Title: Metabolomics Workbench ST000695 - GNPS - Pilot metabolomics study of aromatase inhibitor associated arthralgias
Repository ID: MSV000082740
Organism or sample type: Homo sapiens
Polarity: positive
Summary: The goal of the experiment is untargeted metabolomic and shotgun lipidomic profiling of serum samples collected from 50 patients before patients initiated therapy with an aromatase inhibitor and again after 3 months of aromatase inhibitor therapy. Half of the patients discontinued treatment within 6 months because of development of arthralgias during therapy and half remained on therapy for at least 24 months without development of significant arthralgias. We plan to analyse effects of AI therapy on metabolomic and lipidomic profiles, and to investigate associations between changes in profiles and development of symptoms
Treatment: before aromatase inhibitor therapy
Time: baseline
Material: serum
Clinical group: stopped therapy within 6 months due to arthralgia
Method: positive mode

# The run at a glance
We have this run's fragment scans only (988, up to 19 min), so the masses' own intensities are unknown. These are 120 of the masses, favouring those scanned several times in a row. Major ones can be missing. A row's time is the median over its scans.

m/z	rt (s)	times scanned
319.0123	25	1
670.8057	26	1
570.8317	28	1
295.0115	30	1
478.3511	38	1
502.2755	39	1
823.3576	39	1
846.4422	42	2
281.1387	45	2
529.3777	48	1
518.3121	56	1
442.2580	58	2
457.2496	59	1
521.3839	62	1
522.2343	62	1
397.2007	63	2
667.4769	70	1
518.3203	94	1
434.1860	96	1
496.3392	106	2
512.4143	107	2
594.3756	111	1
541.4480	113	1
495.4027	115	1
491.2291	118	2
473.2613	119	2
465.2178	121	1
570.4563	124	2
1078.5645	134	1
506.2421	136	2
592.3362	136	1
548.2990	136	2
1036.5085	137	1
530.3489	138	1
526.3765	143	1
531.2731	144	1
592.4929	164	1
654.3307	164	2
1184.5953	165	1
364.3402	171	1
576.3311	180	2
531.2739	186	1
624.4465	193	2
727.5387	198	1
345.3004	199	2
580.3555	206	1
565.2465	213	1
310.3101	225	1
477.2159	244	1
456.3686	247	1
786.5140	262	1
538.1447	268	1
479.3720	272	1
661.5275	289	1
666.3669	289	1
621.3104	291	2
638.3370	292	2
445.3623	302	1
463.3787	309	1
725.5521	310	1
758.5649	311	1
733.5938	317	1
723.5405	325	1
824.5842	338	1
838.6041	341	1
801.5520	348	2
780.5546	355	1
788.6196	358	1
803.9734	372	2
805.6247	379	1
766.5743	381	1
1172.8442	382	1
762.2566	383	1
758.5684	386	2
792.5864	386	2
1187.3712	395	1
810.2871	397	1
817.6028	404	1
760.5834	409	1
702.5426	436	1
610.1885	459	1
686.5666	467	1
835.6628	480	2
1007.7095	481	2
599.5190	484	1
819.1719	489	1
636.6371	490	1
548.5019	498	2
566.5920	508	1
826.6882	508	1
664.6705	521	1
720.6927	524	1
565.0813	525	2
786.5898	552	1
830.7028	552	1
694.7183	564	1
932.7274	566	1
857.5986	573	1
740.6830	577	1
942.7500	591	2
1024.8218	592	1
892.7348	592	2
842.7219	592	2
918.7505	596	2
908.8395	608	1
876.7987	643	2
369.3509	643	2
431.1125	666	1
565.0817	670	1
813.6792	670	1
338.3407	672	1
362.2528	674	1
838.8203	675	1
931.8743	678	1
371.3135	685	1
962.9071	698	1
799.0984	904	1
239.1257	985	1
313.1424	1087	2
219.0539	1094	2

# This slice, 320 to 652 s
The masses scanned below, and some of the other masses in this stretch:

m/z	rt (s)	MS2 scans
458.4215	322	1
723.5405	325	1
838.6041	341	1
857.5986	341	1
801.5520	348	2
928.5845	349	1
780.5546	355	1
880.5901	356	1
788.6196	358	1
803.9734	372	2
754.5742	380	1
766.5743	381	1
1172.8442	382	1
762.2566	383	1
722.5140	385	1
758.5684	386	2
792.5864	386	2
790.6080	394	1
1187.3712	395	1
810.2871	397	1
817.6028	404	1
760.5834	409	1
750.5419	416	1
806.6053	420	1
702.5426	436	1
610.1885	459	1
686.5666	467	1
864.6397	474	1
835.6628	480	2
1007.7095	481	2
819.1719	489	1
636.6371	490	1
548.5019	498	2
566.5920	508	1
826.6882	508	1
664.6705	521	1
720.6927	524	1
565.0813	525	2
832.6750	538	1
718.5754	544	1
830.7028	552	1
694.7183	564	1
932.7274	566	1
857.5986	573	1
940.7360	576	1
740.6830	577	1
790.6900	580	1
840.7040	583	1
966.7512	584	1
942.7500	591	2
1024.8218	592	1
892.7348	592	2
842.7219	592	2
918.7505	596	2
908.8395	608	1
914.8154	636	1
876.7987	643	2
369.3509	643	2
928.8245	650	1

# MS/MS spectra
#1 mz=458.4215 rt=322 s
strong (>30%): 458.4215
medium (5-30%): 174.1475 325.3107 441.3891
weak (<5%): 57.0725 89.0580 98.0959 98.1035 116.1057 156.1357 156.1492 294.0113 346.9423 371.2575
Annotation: Ion formula probably C27H56NO4+. This scan alone may not settle the call.

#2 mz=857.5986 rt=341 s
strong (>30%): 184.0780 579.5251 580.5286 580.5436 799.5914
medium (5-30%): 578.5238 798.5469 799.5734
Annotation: Probably PC 38:5;O2, C46H82NO10P, as [M+NH4]+. Confidence 0.72.
Peaks:
m/z 580.5286 C36H70NO4+
m/z 799.5734 C44H82NO9P+•
m/z 799.5914 C45H84O9P+ (loss of CH2N2O)

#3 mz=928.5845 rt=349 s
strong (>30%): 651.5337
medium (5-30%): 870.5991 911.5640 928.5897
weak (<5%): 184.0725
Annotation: Ion formula C49H87NO13P+; adduct and structure open. Confidence 1.00. Likely class: Glycerophospholipids.
Peaks:
m/z 911.5640 C49H84O13P+ (loss of NH3)
m/z 928.5897 precursor

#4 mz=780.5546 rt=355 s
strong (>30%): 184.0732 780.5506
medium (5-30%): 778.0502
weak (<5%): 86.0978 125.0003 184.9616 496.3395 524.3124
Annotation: phosphatidylcholine; PC 36:5; C44H78NO8P; [M+H]+.
Peaks:
m/z 125.0003 C2H6O4P+
m/z 184.0732 C5H15NO4P+
m/z 496.3395 C24H51NO7P+
m/z 780.5506 precursor

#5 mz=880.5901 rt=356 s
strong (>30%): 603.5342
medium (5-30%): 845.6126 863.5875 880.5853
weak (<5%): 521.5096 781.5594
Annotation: Ion formula C45H87NO13P+; adduct and structure open. Confidence 0.99. Likely class: Glycerophospholipids.
Peaks:
m/z 603.5342 C39H71O4+
m/z 863.5875 C45H86NO12P+•
m/z 880.5853 precursor

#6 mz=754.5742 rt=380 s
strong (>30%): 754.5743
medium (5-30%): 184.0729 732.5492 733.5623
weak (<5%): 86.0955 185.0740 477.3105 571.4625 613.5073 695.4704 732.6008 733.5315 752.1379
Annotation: The ion is best explained as C43H81NO7P+.
Peaks:
m/z 184.0729 C5H15NO4P+
m/z 754.5743 precursor

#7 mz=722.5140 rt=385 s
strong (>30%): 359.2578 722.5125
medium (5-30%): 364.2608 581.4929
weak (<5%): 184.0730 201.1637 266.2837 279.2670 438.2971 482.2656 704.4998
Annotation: Ion C41H73NO7P+, likely [M+H]+ of C41H72NO7P; structure open. Confidence 1.00. Likely class: Glycerophospholipids.
Peaks:
m/z 266.2837 C18H36N+
m/z 279.2670 C19H35O+
m/z 359.2578 C23H35O3+
m/z 364.2608 C18H39NO4P+
m/z 482.2656 C25H41NO6P+
m/z 704.4998 C41H71NO6P+ (loss of H2O)
m/z 722.5125 precursor

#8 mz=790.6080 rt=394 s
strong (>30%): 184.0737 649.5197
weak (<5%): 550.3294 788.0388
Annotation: Ion formula C45H86NNaO6P+; adduct and structure open. Another ion of the same compound would help confirm this. Confidence 0.92.
Peaks:
m/z 550.3294 C28H50NNaO6P+

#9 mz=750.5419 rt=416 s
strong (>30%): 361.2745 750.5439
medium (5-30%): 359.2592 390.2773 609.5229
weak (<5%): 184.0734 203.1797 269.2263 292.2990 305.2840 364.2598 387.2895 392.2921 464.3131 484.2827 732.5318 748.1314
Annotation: Ion formula C43H77NO7P+; adduct and structure open. Confidence 0.99. Likely class: Glycerophospholipids.
Peaks:
m/z 184.0734 C5H15NO4P+
m/z 359.2592 C23H35O3+
m/z 361.2745 C23H37O3+
m/z 364.2598 C18H39NO4P+
m/z 387.2895 C25H39O3+
m/z 390.2773 C20H41NO4P+
m/z 392.2921 C20H43NO4P+
m/z 484.2827 C25H43NO6P+
m/z 732.5318 C43H75NO6P+ (loss of H2O)
m/z 750.5439 precursor

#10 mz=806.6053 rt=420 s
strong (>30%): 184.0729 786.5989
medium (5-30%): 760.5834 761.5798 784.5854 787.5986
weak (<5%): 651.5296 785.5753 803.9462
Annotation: Precursor ion composition C47H85NO7P+; no structure assigned.
Peaks:
m/z 184.0729 C5H15NO4P+

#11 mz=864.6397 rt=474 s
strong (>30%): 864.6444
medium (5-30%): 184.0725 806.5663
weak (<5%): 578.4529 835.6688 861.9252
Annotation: A weak lead: PC 40:2, C48H92NO8P, [M+Na]+. Another ion of the same compound would help confirm this. Confidence 0.60.
Peaks:
m/z 806.5663 C44H82NNaO8P+ (loss of C4H10)
m/z 864.6444 precursor

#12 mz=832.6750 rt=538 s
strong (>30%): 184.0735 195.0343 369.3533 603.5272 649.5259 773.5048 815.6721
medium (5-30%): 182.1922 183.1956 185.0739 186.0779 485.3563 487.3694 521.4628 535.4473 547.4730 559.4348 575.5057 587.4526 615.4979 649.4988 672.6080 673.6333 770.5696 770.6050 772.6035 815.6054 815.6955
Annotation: Level 3: PC 39:0 | C47H94NO8P | [M+H]+.
Peaks:
m/z 184.0735 C5H15NO4P+
m/z 369.3533 C27H45+
m/z 535.4473 C30H64O5P+
m/z 672.6080 C40H83NO4P+ (loss of C7H12O4)
m/z 770.6050 C44H85NO7P+

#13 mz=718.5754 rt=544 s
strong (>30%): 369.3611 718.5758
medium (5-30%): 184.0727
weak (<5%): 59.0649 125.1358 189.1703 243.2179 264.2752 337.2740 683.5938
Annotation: A weak lead: PC O-32:1, C40H80NO7P, [M+H]+. Confidence 0.58.
Peaks:
m/z 184.0727 C5H15NO4P+
m/z 337.2740 C21H37O3+
m/z 718.5758 precursor

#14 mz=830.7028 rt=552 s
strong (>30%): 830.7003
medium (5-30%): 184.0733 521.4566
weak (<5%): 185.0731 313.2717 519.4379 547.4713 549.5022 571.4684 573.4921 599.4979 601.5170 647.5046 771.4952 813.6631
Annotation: A weak lead: PC O-40:1, C48H96NO7P, [M+H]+. Confidence 0.63.
Peaks:
m/z 184.0733 C5H15NO4P+
m/z 521.4566 C33H61O4+
m/z 549.5022 C32H70O4P+
m/z 647.5046 C36H72O7P+ (loss of C12H25N)
m/z 830.7003 precursor

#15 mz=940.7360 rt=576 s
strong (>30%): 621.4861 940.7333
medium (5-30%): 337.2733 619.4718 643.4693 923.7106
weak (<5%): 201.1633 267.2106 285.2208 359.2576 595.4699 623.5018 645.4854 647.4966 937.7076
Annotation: Lipid: TG 58:12 (C61H94O6, [M+NH4]+).
Peaks:
m/z 201.1633 C15H21+
m/z 267.2106 C20H27+
m/z 285.2208 C20H29O+
m/z 337.2733 C21H37O3+
m/z 595.4699 C39H63O4+
m/z 619.4718 C41H63O4+
m/z 621.4861 C41H65O4+
m/z 643.4693 C43H63O4+
m/z 923.7106 C61H95O6+ (loss of NH3)
m/z 940.7333 precursor

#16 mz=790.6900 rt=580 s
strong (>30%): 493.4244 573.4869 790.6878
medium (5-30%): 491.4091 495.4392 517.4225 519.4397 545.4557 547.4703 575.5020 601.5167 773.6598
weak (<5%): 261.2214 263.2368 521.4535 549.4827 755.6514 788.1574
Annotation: Ion formula C49H92NO6+; adduct and structure open. Confidence 1.00. Likely class: Glycerolipids.
Peaks:
m/z 491.4091 C31H55O4+
m/z 493.4244 C31H57O4+
m/z 495.4392 C31H59O4+
m/z 519.4397 C33H59O4+
m/z 545.4557 C35H61O4+
m/z 547.4703 C35H63O4+
m/z 573.4869 C37H65O4+
m/z 575.5020 C37H67O4+
m/z 601.5167 C39H69O4+ (loss of C10H23NO2)
m/z 755.6514 C49H87O5+ (loss of H2O + NH3)
m/z 790.6878 precursor

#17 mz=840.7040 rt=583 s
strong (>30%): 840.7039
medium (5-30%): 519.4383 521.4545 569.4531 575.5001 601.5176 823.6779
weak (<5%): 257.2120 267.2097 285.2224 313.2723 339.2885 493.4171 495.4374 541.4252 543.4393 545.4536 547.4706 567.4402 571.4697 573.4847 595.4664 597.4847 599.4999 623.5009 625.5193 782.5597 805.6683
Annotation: Ion C53H94NO6+, likely [M+NH4]+ of C53H90O6; structure open. Confidence 0.96. Likely class: Glycerolipids.
Peaks:
m/z 267.2097 C20H27+
m/z 285.2224 C20H29O+
m/z 521.4545 C33H61O4+
m/z 541.4252 C35H57O4+
m/z 543.4393 C35H59O4+
m/z 547.4706 C35H63O4+
m/z 567.4402 C37H59O4+
m/z 601.5176 C39H69O4+
m/z 623.5009 C41H67O4+
m/z 625.5193 C41H69O4+
m/z 805.6683 C53H89O5+ (loss of H2O + NH3)
m/z 823.6779 C53H91O6+ (loss of NH3)
m/z 840.7039 precursor

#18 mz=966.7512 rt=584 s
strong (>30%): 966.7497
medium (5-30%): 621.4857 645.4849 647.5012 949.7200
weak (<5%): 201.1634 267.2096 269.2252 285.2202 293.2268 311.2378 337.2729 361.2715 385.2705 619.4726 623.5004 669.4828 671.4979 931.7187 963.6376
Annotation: Ion formula C63H100NO6+; adduct and structure open. Confidence 0.99. Likely class: Glycerolipids.
Peaks:
m/z 201.1634 C15H21+
m/z 267.2096 C20H27+
m/z 285.2202 C20H29O+
m/z 337.2729 C21H37O3+
m/z 621.4857 C41H65O4+
m/z 645.4849 C43H65O4+
m/z 647.5012 C43H67O4+
m/z 966.7497 precursor

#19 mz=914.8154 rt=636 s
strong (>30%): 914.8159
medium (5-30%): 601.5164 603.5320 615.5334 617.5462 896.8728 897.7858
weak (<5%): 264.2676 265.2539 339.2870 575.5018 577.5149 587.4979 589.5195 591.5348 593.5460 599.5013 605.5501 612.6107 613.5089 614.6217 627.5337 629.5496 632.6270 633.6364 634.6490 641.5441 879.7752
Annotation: Ion formula C58H108NO6+; adduct and structure open. Confidence 0.99. Likely class: Glycerolipids.
Peaks:
m/z 264.2676 C18H34N+
m/z 265.2539 C18H33O+
m/z 575.5018 C37H67O4+
m/z 589.5195 C38H69O4+
m/z 591.5348 C38H71O4+
m/z 599.5013 C39H67O4+
m/z 601.5164 C39H69O4+
m/z 603.5320 C39H71O4+
m/z 605.5501 C39H73O4+
m/z 612.6107 C42H78NO+
m/z 614.6217 C42H80NO+
m/z 615.5334 C40H71O4+
m/z 627.5337 C41H71O4+
m/z 629.5496 C41H73O4+
m/z 632.6270 C46H80+•
m/z 633.6364 C46H81+
m/z 634.6490 C42H84NO2+
m/z 914.8159 precursor

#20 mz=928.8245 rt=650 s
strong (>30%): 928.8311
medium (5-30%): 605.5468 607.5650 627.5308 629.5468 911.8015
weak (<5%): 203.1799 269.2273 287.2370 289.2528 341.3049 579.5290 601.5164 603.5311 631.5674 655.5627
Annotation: Ion formula C59H110NO6+; adduct and structure open.

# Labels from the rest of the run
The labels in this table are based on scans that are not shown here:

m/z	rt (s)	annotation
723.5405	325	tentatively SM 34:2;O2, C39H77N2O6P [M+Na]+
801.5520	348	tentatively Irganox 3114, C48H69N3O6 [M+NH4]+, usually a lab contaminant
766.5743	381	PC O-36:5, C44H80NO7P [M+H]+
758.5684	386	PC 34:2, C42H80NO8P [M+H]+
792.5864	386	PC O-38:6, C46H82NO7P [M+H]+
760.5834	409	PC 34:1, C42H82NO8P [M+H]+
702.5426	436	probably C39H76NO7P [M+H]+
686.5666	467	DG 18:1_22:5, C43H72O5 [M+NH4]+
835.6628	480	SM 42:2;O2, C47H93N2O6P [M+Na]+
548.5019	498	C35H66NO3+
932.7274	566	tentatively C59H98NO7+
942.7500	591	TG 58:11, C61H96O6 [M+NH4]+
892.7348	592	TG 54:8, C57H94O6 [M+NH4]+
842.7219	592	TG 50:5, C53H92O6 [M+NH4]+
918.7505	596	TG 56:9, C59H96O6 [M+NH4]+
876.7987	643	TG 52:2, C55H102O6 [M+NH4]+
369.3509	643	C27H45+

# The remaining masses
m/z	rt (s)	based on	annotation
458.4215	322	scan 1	tentatively C27H56NO4+
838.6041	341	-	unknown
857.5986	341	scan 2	likely PC 38:5;O2, C46H82NO10P [M+NH4]+
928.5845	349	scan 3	C49H87NO13P+
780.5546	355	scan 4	PC 36:5, C44H78NO8P [M+H]+
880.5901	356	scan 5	C45H87NO13P+
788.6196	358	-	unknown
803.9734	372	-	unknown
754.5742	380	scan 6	C43H81NO7P+
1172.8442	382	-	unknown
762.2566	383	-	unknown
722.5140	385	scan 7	probably C41H72NO7P [M+H]+
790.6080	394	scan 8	probably C45H86NNaO6P+
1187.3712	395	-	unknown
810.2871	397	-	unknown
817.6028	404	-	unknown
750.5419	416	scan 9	C43H77NO7P+
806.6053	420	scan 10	C47H85NO7P+
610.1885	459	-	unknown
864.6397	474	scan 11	tentatively PC 40:2, C48H92NO8P [M+Na]+
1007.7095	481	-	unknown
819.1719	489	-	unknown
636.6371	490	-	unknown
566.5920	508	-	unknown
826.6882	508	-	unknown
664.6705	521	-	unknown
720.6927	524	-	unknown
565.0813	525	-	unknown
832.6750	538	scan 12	PC 39:0, C47H94NO8P [M+H]+
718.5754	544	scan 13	tentatively PC O-32:1, C40H80NO7P [M+H]+
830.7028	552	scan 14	tentatively PC O-40:1, C48H96NO7P [M+H]+
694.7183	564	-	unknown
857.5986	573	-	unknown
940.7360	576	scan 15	TG 58:12, C61H94O6 [M+NH4]+
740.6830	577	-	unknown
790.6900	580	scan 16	C49H92NO6+
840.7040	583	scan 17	probably C53H90O6 [M+NH4]+
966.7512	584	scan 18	C63H100NO6+
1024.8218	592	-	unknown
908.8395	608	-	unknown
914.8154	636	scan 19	C58H108NO6+
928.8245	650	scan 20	probably C59H110NO6+